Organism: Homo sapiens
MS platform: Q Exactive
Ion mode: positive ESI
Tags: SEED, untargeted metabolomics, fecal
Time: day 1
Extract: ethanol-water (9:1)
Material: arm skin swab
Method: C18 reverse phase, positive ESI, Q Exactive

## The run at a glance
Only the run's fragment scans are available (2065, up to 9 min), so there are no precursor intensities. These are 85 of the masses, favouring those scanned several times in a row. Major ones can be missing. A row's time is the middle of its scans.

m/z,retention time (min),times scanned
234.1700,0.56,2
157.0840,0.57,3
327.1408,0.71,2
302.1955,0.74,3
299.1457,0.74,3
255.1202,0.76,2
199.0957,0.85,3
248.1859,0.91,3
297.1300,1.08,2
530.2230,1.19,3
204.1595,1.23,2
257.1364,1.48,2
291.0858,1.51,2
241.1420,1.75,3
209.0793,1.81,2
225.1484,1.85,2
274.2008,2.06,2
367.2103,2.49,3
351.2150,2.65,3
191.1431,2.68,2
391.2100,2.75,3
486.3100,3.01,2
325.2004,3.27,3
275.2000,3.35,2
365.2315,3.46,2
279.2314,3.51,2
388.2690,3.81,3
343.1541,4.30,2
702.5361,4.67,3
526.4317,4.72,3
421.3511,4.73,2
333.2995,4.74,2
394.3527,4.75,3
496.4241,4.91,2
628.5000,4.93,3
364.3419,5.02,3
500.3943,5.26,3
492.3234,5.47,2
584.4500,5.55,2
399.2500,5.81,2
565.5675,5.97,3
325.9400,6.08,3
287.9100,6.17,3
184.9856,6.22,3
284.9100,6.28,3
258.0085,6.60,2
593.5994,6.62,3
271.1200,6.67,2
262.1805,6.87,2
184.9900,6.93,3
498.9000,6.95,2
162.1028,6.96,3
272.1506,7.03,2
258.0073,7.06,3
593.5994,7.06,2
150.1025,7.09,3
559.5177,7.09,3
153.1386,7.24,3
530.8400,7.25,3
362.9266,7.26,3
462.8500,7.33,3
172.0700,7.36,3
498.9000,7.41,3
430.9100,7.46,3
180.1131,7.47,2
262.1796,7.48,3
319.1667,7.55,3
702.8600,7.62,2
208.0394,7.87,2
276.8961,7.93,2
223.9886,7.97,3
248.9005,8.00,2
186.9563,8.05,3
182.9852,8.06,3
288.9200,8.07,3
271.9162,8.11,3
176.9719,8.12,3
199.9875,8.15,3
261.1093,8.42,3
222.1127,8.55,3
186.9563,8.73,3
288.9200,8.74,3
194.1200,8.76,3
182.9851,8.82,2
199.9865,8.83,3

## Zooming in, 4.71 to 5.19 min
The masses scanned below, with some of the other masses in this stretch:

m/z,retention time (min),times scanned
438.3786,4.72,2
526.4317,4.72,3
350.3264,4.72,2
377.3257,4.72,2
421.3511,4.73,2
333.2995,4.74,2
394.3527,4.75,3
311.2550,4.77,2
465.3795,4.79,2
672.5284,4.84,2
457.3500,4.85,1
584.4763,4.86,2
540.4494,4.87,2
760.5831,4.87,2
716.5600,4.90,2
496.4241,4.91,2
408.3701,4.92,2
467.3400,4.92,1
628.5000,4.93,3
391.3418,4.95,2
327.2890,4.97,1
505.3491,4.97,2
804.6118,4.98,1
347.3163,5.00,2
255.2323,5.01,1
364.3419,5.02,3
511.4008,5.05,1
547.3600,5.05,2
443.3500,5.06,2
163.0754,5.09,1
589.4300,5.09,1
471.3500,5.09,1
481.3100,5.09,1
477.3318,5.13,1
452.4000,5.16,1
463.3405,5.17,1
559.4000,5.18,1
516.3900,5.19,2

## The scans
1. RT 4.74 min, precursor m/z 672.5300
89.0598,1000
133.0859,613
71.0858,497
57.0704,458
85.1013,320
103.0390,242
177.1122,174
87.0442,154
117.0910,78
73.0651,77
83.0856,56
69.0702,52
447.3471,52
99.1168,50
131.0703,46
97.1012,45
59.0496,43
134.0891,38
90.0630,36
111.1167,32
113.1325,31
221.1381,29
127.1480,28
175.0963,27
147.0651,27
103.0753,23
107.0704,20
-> Tentatively CCCCCCCCCCCCCCOCCOCCOCCOCCOCCOCCOCCOCCOCCOCCO or a related isomer (C34H70O11, [M+NH4]+). (p = 0.58). Likely class: Organooxygen compounds.
Fragment ions: 57.0704 = C4H9+ | 59.0496 = C3H7O+ | 69.0702 = C5H9+ | 71.0858 = C5H11+ | 73.0651 = C4H9O+ | 83.0856 = C6H11+ | 85.1013 = C6H13+ | 87.0442 = C4H7O2+ | 89.0598 = C4H9O2+ | 97.1012 = C7H13+ | 99.1168 = C7H15+ | 103.0390 = C4H7O3+ | 117.0910 = C6H13O2+ | 131.0703 = C6H11O3+ | 133.0859 = C6H13O3+ | 177.1122 = C8H17O4+

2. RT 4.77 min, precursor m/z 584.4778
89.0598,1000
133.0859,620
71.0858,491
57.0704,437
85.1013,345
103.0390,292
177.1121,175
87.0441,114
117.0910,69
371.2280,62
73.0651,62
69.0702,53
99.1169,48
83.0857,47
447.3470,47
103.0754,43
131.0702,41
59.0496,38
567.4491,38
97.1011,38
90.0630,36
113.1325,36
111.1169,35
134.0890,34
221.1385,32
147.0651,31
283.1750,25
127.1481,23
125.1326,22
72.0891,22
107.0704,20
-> Tentatively CCCCCCCCCCCCCCOCCOCCOCCOCCOCCOCCOCCOCCO or a related isomer (C30H62O9, [M+NH4]+). (p = 0.51). Likely class: Organooxygen compounds.
Fragment ions: 57.0704 = C4H9+ | 69.0702 = C5H9+ | 71.0858 = C5H11+ | 73.0651 = C4H9O+ | 83.0857 = C6H11+ | 85.1013 = C6H13+ | 87.0441 = C4H7O2+ | 89.0598 = C4H9O2+ | 99.1169 = C7H15+ | 103.0390 = C4H7O3+ | 103.0754 = C5H11O2+ | 117.0910 = C6H13O2+ | 131.0702 = C6H11O3+ | 133.0859 = C6H13O3+ | 177.1121 = C8H17O4+ | 371.2280 = C16H35O9+

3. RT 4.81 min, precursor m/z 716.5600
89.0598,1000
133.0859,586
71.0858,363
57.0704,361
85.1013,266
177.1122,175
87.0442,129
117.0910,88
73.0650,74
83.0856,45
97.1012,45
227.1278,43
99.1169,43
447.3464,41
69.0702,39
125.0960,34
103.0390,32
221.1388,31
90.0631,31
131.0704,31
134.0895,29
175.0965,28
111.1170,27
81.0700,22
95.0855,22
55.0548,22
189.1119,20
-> Low-mass fragments fit 89.0598 C4H9O2+, 87.0442 C4H7O2+, 85.1013 C6H13+, 71.0858 C5H11+, 57.0704 C4H9+. Possible markers: 89.0598 (polyethylene glycol unit). No confident formula. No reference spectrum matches.

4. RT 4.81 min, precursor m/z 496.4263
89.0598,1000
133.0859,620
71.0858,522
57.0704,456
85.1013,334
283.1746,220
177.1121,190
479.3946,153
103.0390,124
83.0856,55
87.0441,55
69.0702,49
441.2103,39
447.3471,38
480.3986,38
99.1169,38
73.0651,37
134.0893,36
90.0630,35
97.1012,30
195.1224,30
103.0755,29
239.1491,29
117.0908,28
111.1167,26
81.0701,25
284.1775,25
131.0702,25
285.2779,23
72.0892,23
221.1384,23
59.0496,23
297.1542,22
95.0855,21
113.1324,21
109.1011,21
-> Low-mass fragments fit 103.0390 C4H7O3+, 89.0598 C4H9O2+, 87.0441 C4H7O2+, 85.1013 C6H13+, 83.0856 C6H11+, 71.0858 C5H11+, 57.0704 C4H9+. Possible markers: 89.0598 (polyethylene glycol unit). No confident formula. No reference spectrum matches.

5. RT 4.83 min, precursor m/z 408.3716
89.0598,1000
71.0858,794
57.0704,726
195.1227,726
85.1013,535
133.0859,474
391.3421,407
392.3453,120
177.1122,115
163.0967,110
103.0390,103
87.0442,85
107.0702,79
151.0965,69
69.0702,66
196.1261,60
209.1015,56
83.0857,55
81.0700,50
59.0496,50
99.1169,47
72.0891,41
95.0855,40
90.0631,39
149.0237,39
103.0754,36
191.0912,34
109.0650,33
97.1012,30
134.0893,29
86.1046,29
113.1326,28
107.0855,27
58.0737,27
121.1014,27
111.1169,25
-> Low-mass fragments fit 107.0702 C4H11O3+, 103.0390 C4H7O3+, 89.0598 C4H9O2+, 87.0442 C4H7O2+, 85.1013 C6H13+, 83.0857 C6H11+, 81.0700 C6H9+, 71.0858 C5H11+, 69.0702 C5H9+, 57.0704 C4H9+. Possible markers: 89.0598 (polyethylene glycol unit). No confident formula. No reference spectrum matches.

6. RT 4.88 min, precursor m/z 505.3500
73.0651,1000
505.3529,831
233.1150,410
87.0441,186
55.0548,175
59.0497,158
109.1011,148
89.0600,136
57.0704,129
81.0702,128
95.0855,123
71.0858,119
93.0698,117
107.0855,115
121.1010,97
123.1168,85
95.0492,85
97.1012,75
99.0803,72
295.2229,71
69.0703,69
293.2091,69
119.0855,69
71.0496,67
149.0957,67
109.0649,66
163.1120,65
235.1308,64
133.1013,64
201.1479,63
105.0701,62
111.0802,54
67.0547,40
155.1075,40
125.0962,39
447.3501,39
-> Best ion formula, uncertain: C30H49O6+. A better scan would help confirm this. (p = 0.75).
Fragment ions: 55.0548 = C4H7+ | 57.0704 = C4H9+ | 59.0497 = C3H7O+ | 69.0703 = C5H9+ | 71.0496 = C4H7O+ | 71.0858 = C5H11+ | 73.0651 = C4H9O+ | 81.0702 = C6H9+ | 87.0441 = C4H7O2+ | 93.0698 = C7H9+ | 95.0492 = C6H7O+ | 95.0855 = C7H11+ | 97.1012 = C7H13+ | 99.0803 = C6H11O+ | 105.0701 = C8H9+ | 107.0855 = C8H11+ | 109.0649 = C7H9O+ | 109.1011 = C8H13+ | 111.0802 = C7H11O+ | 119.0855 = C9H11+ | 123.1168 = C9H15+ | 133.1013 = C10H13+ | 149.0957 = C10H13O+ | 163.1120 = C11H15O+ | 201.1479 = C11H21O3+ | 293.2091 = C18H29O3+ | 505.3529 = precursor

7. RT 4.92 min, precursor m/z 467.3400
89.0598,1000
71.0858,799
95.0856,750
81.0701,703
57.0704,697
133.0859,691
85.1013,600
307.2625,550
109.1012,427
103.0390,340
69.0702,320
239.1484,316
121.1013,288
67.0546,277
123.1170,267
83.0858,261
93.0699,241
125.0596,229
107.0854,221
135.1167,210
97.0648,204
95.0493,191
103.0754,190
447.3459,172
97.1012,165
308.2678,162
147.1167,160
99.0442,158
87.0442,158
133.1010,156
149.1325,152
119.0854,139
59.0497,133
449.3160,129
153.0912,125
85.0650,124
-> Low-mass fragments fit 149.1325 C11H17+, 147.1167 C11H15+, 135.1167 C10H15+, 133.1010 C10H13+, 123.1170 C9H15+, 119.0854 C9H11+, 109.1012 C8H13+, 107.0854 C8H11+, 103.0390 C4H7O3+, 97.1012 C7H13+, 95.0856 C7H11+, 93.0699 C7H9+, 89.0598 C4H9O2+, 87.0442 C4H7O2+, 85.1013 C6H13+, 83.0858 C6H11+, 81.0701 C6H9+, 71.0858 C5H11+, 69.0702 C5H9+, 67.0546 C5H7+, 59.0497 C3H7O+, 57.0704 C4H9+. Possible markers: 89.0598 (polyethylene glycol unit). No confident formula. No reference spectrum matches.

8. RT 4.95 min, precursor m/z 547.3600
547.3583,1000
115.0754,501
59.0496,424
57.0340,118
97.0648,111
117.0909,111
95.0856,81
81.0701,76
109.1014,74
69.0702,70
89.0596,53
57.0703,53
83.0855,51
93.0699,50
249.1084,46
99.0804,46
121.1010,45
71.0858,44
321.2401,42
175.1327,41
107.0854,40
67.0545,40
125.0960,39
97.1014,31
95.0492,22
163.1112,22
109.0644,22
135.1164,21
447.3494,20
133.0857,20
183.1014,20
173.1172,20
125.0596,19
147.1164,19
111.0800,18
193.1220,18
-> Best ion formula, uncertain: C30H52NaO7+. The call may need more than this one scan. (p = 0.52).
Fragment ions: 57.0340 = C3H5O+ | 57.0703 = C4H9+ | 59.0496 = C3H7O+ | 67.0545 = C5H7+ | 69.0702 = C5H9+ | 71.0858 = C5H11+ | 81.0701 = C6H9+ | 83.0855 = C6H11+ | 93.0699 = C7H9+ | 95.0492 = C6H7O+ | 95.0856 = C7H11+ | 97.0648 = C6H9O+ | 97.1014 = C7H13+ | 99.0804 = C6H11O+ | 107.0854 = C8H11+ | 109.0644 = C7H9O+ | 109.1014 = C8H13+ | 115.0754 = C6H11O2+ | 117.0909 = C6H13O2+ | 135.1164 = C10H15+ | 163.1112 = C11H15O+ | 175.1327 = C9H19O3+ | 183.1014 = C10H15O3+ | 249.1084 = C12H18NaO4+ | 321.2401 = C18H34NaO3+ | 447.3494 = C28H47O4+ | 547.3583 = precursor

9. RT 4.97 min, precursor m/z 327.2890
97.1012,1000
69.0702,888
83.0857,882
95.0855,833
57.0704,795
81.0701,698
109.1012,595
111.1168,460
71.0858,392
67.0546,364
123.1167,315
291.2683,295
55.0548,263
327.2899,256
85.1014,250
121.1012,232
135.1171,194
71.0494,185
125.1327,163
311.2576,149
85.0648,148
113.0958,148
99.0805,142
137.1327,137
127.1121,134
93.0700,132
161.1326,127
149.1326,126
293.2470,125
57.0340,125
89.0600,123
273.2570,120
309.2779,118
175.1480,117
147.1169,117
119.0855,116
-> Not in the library, but it fragments like FA 18:1 offset by +44.0262 = +C2H4O. Formula C20H38O3, [M+H]+. The scaffold is a hypothesis.
Fragment ions: 55.0548 = C4H7+ | 57.0704 = C4H9+ | 67.0546 = C5H7+ | 69.0702 = C5H9+ | 71.0494 = C4H7O+ | 71.0858 = C5H11+ | 81.0701 = C6H9+ | 83.0857 = C6H11+ | 85.0648 = C5H9O+ | 85.1014 = C6H13+ | 93.0700 = C7H9+ | 95.0855 = C7H11+ | 97.1012 = C7H13+ | 99.0805 = C6H11O+ | 109.1012 = C8H13+ | 111.1168 = C8H15+ | 113.0958 = C7H13O+ | 119.0855 = C9H11+ | 123.1167 = C9H15+ | 127.1121 = C8H15O+ | 135.1171 = C10H15+ | 137.1327 = C10H17+ | 147.1169 = C11H15+ | 149.1326 = C11H17+ | 291.2683 = C20H35O+ | 309.2779 = C20H37O2+ | 327.2899 = precursor

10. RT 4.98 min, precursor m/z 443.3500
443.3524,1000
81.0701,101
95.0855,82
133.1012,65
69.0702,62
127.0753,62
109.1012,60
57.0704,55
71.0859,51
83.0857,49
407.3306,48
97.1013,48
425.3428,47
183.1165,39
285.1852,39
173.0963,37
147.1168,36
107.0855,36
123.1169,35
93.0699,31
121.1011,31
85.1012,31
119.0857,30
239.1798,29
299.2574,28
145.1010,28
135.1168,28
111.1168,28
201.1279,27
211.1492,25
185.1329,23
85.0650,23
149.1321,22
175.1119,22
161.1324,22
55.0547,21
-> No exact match. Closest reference: cholestan-6-oxo-3,5-diol (LMST01010126), CC(C)CCCC(C)C1CCC2C3CC(=O)C4(O)CC(O)CCC4(C)C3CCC12C ([M+H-H2O]+ 401.3414), shifted by +42.0106 (+C2H2O). That gives C29H47O3+. Treat the relationship as a lead only.
Fragment ions: 55.0547 = C4H7+ | 57.0704 = C4H9+ | 69.0702 = C5H9+ | 71.0859 = C5H11+ | 81.0701 = C6H9+ | 83.0857 = C6H11+ | 93.0699 = C7H9+ | 95.0855 = C7H11+ | 97.1013 = C7H13+ | 107.0855 = C8H11+ | 109.1012 = C8H13+ | 111.1168 = C8H15+ | 119.0857 = C9H11+ | 123.1169 = C9H15+ | 133.1012 = C10H13+ | 135.1168 = C10H15+ | 145.1010 = C11H13+ | 147.1168 = C11H15+ | 149.1321 = C11H17+ | 161.1324 = C12H17+ | 173.0963 = C12H13O+ | 175.1119 = C12H15O+ | 185.1329 = C14H17+ | 201.1279 = C14H17O+ | 211.1492 = C16H19+ | 407.3306 = C29H43O+ | 425.3428 = C29H45O2+ | 443.3524 = precursor

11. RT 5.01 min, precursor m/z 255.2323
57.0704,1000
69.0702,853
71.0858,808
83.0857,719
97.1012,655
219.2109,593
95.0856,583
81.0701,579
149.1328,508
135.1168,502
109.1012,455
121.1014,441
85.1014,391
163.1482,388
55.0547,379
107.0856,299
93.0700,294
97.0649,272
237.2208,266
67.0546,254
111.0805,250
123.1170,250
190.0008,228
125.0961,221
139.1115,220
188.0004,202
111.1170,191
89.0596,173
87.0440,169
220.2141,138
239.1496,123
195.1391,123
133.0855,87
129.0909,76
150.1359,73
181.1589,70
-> Composition C16H31O2+; not identified further. (p = 1.00). Likely class: Fatty Acyls.
Fragment ions: 55.0547 = C4H7+ | 57.0704 = C4H9+ | 67.0546 = C5H7+ | 69.0702 = C5H9+ | 71.0858 = C5H11+ | 81.0701 = C6H9+ | 83.0857 = C6H11+ | 85.1014 = C6H13+ | 87.0440 = C4H7O2+ | 93.0700 = C7H9+ | 95.0856 = C7H11+ | 97.0649 = C6H9O+ | 97.1012 = C7H13+ | 107.0856 = C8H11+ | 109.1012 = C8H13+ | 111.0805 = C7H11O+ | 111.1170 = C8H15+ | 123.1170 = C9H15+ | 129.0909 = C7H13O2+ | 135.1168 = C10H15+ | 139.1115 = C9H15O+ | 181.1589 = C12H21O+ | 219.2109 = C16H27+ | 237.2208 = C16H29O+

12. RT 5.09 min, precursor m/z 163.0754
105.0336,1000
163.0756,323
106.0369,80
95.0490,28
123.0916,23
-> Composition C10H11O2+; not identified further. (p = 1.00).
Structure candidates for C10H10O2 [M+H]+, most likely first: Benzoylacetone, CC(=O)CC(=O)c1ccccc1 (0.48) | Allyl benzoate, C=CCOC(=O)c1ccccc1 (0.10) | not listed (0.42)
Fragment ions: 105.0336 = C7H5O+ | 163.0756 = precursor

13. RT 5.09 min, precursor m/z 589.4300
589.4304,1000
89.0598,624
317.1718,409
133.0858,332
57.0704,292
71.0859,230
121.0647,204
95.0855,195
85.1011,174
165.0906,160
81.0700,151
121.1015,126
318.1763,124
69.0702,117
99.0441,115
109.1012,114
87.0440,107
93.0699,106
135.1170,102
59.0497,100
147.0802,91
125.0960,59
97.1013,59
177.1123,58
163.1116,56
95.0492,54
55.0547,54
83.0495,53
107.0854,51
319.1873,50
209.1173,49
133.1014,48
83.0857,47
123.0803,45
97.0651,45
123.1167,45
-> Best ion formula, uncertain: C30H62NaO9+. Another ion of the same compound would help confirm this. (p = 0.60).
Fragment ions: 55.0547 = C4H7+ | 57.0704 = C4H9+ | 59.0497 = C3H7O+ | 69.0702 = C5H9+ | 71.0859 = C5H11+ | 81.0700 = C6H9+ | 83.0495 = C5H7O+ | 83.0857 = C6H11+ | 85.1011 = C6H13+ | 87.0440 = C4H7O2+ | 89.0598 = C4H9O2+ | 93.0699 = C7H9+ | 95.0492 = C6H7O+ | 95.0855 = C7H11+ | 97.0651 = C6H9O+ | 97.1013 = C7H13+ | 99.0441 = C5H7O2+ | 107.0854 = C8H11+ | 109.1012 = C8H13+ | 121.0647 = C8H9O+ | 123.1167 = C9H15+ | 133.0858 = C6H13O3+ | 133.1014 = C10H13+ | 135.1170 = C10H15+ | 147.0802 = C10H11O+ | 163.1116 = C11H15O+ | 165.0906 = C10H13O2+ | 177.1123 = C8H17O4+ | 209.1173 = C12H17O3+ | 589.4304 = precursor

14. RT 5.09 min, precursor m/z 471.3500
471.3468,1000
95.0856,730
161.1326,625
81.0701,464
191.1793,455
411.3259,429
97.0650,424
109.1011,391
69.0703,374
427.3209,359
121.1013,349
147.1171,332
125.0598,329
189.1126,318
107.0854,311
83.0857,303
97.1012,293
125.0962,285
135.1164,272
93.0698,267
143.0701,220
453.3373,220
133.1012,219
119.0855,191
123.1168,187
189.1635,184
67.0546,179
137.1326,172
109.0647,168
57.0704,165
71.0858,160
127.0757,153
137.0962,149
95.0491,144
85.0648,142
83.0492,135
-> Best ion formula, uncertain: C30H47O4+. A better scan would help confirm this. (p = 0.86).
Fragment ions: 57.0704 = C4H9+ | 67.0546 = C5H7+ | 69.0703 = C5H9+ | 71.0858 = C5H11+ | 81.0701 = C6H9+ | 83.0492 = C5H7O+ | 83.0857 = C6H11+ | 85.0648 = C5H9O+ | 93.0698 = C7H9+ | 95.0491 = C6H7O+ | 95.0856 = C7H11+ | 97.0650 = C6H9O+ | 97.1012 = C7H13+ | 107.0854 = C8H11+ | 109.0647 = C7H9O+ | 109.1011 = C8H13+ | 119.0855 = C9H11+ | 123.1168 = C9H15+ | 125.0598 = C7H9O2+ | 127.0757 = C7H11O2+ | 133.1012 = C10H13+ | 135.1164 = C10H15+ | 137.0962 = C9H13O+ | 137.1326 = C10H17+ | 143.0701 = C7H11O3+ | 147.1171 = C11H15+ | 161.1326 = C12H17+ | 189.1126 = C9H17O4+ | 189.1635 = C14H21+ | 191.1793 = C14H23+ | 411.3259 = C28H43O2+ | 427.3209 = C28H43O3+ | 453.3373 = C30H45O3+ | 471.3468 = precursor

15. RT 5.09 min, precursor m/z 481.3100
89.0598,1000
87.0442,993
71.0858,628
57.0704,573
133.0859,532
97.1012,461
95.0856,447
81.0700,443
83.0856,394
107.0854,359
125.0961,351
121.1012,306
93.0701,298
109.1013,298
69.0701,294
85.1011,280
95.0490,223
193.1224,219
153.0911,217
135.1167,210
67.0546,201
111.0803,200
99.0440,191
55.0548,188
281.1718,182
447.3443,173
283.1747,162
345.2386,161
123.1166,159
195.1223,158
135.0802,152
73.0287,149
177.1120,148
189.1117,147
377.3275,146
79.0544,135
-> Ion C25H46NaO7+, likely [M+Na]+ of C25H46O7; structure open. A better scan would help confirm this. (p = 0.75).
Fragment ions: 55.0548 = C4H7+ | 57.0704 = C4H9+ | 67.0546 = C5H7+ | 69.0701 = C5H9+ | 71.0858 = C5H11+ | 73.0287 = C3H5O2+ | 79.0544 = C6H7+ | 81.0700 = C6H9+ | 83.0856 = C6H11+ | 85.1011 = C6H13+ | 87.0442 = C4H7O2+ | 93.0701 = C7H9+ | 95.0490 = C6H7O+ | 95.0856 = C7H11+ | 97.1012 = C7H13+ | 99.0440 = C5H7O2+ | 107.0854 = C8H11+ | 109.1013 = C8H13+ | 111.0803 = C7H11O+ | 123.1166 = C9H15+ | 135.0802 = C9H11O+ | 135.1167 = C10H15+ | 153.0911 = C9H13O2+ | 189.1117 = C9H17O4+ | 193.1224 = C12H17O2+ | 195.1223 = C8H19O5+ | 281.1718 = C14H26NaO4+ | 283.1747 = C12H27O7+ | 345.2386 = C20H34NaO3+ | 377.3275 = C21H45O5+

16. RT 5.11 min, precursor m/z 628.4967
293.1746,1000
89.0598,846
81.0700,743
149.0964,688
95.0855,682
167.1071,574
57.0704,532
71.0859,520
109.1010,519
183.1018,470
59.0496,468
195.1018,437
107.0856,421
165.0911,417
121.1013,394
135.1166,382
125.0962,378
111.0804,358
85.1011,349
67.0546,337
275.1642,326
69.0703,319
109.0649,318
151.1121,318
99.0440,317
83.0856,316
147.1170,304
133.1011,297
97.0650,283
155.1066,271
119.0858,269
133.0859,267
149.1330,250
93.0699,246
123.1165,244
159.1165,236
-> Ion C32H70NO10+, likely [M+NH4]+ of C32H66O10; structure open. A better scan would help confirm this. (p = 0.80).
Fragment ions: 57.0704 = C4H9+ | 59.0496 = C3H7O+ | 67.0546 = C5H7+ | 69.0703 = C5H9+ | 71.0859 = C5H11+ | 81.0700 = C6H9+ | 83.0856 = C6H11+ | 85.1011 = C6H13+ | 89.0598 = C4H9O2+ | 93.0699 = C7H9+ | 95.0855 = C7H11+ | 97.0650 = C6H9O+ | 99.0440 = C5H7O2+ | 107.0856 = C8H11+ | 109.0649 = C7H9O+ | 109.1010 = C8H13+ | 111.0804 = C7H11O+ | 119.0858 = C9H11+ | 123.1165 = C9H15+ | 133.0859 = C6H13O3+ | 133.1011 = C10H13+ | 135.1166 = C10H15+ | 147.1170 = C11H15+ | 149.0964 = C10H13O+ | 149.1330 = C11H17+ | 151.1121 = C10H15O+ | 155.1066 = C9H15O2+ | 159.1165 = C12H15+ | 165.0911 = C10H13O2+ | 167.1071 = C10H15O2+ | 183.1018 = C10H15O3+ | 195.1018 = C11H15O3+ | 275.1642 = C17H23O3+ | 293.1746 = C17H25O4+

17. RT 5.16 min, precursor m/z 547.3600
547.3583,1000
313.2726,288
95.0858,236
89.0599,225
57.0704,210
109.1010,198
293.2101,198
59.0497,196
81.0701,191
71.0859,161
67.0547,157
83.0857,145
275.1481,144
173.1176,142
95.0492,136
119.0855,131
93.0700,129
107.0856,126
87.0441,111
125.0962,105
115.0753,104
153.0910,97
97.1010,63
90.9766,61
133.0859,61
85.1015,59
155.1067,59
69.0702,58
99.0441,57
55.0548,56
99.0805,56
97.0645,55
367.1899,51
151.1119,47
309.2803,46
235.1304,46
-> Low-mass fragments fit 119.0855 C9H11+, 109.1010 C8H13+, 107.0856 C8H11+, 97.1010 C7H13+, 95.0858 C7H11+, 93.0700 C7H9+, 89.0599 C4H9O2+, 87.0441 C4H7O2+, 85.1015 C6H13+, 83.0857 C6H11+, 81.0701 C6H9+, 71.0859 C5H11+, 69.0702 C5H9+, 67.0547 C5H7+, 59.0497 C3H7O+, 57.0704 C4H9+, 55.0548 C4H7+. Possible markers: 89.0599 (polyethylene glycol unit). Formula candidates: C32H51O7+, score 0.25. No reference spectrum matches.

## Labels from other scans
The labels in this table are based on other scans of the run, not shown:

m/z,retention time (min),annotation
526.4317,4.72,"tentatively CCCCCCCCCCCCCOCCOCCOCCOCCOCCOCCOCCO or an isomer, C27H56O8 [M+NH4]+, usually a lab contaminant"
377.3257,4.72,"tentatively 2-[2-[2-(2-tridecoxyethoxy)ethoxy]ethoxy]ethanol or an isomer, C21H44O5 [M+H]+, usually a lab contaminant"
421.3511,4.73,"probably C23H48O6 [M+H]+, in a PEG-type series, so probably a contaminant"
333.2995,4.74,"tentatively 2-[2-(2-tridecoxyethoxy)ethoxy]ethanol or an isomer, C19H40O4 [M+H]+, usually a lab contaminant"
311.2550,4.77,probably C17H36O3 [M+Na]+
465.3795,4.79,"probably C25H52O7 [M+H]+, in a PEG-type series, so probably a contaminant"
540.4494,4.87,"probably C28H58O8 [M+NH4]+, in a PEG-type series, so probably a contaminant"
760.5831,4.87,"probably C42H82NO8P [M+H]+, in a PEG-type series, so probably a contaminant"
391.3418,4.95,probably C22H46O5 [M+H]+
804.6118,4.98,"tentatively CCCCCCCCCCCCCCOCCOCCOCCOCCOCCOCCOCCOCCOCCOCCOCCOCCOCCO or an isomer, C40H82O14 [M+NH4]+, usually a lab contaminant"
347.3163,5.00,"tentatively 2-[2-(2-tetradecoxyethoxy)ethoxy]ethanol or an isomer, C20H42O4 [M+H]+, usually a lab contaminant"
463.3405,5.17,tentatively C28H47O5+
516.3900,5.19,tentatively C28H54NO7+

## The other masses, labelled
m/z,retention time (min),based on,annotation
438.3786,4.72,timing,"probably [M+NH4]+ of the molecule that gives 421.3511 (C23H48O6), in a PEG-type series, so probably a contaminant"
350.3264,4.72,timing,"probably [M+NH4]+ of the molecule that gives 333.2995 (tentatively 2-[2-(2-tridecoxyethoxy)ethoxy]ethanol or an isomer), usually a lab contaminant"
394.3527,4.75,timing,"probably [M+NH4]+ of the molecule that gives 377.3257 (C21H44O5), usually a lab contaminant"
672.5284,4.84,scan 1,"tentatively CCCCCCCCCCCCCCOCCOCCOCCOCCOCCOCCOCCOCCOCCOCCO or an isomer, C34H70O11 [M+NH4]+, usually a lab contaminant"
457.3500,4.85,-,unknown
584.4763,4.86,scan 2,"tentatively CCCCCCCCCCCCCCOCCOCCOCCOCCOCCOCCOCCOCCO or an isomer, C30H62O9 [M+NH4]+, usually a lab contaminant"
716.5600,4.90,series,"likely a PEG-type polymer or detergent, one of a series with steps of C2H4O"
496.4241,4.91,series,"likely a PEG-type polymer or detergent, one of a series with steps of C2H4O"
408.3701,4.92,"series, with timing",probably [M+NH4]+ of the molecule that gives 391.3418 (C22H46O5)
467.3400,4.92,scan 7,unknown
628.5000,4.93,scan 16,"probably C32H66O10 [M+NH4]+, in a PEG-type series, so probably a contaminant"
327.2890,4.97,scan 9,probably C20H38O3 [M+H]+
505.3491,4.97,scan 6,tentatively C30H49O6+
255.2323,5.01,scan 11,C16H31O2+
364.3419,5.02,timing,"probably [M+NH4]+ of the molecule that gives 347.3163 (tentatively 2-[2-(2-tetradecoxyethoxy)ethoxy]ethanol or an isomer), usually a lab contaminant"
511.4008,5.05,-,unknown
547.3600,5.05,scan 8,tentatively C30H52NaO7+
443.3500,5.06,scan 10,C29H47O3+
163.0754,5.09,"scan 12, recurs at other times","C10H11O2+ (perhaps background, or a peak's tail)"
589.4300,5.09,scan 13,tentatively C30H62NaO9+
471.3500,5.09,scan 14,tentatively C30H47O4+
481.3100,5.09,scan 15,probably C25H46O7 [M+Na]+
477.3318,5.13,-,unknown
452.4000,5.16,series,"likely a PEG-type polymer or detergent, one of a series with steps of C2H4O"
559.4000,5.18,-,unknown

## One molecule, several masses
- At 4.72 min, 2 masses probably come from one molecule, tentatively 2-[2-[2-(2-tridecoxyethoxy)ethoxy]ethoxy]ethanol or an isomer (C21H44O5), usually a lab contaminant: 377.3257 [M+H]+ and 394.3527 [M+NH4]+.
- At 4.73 min, 2 masses probably come from one molecule, C23H48O6, in a PEG-type series, so probably a contaminant: 421.3511 [M+H]+ and 438.3786 [M+NH4]+.
- At 4.74 min, 2 masses probably come from one molecule, tentatively 2-[2-(2-tridecoxyethoxy)ethoxy]ethanol or an isomer (C19H40O4), usually a lab contaminant: 333.2995 [M+H]+ and 350.3264 [M+NH4]+.
- At 4.95 min, 2 masses probably come from one molecule, C22H46O5: 391.3418 [M+H]+ and 408.3701 [M+NH4]+.
- At 5.00 min, 2 masses probably come from one molecule, tentatively 2-[2-(2-tetradecoxyethoxy)ethoxy]ethanol or an isomer (C20H42O4), usually a lab contaminant: 347.3163 [M+H]+ and 364.3419 [M+NH4]+.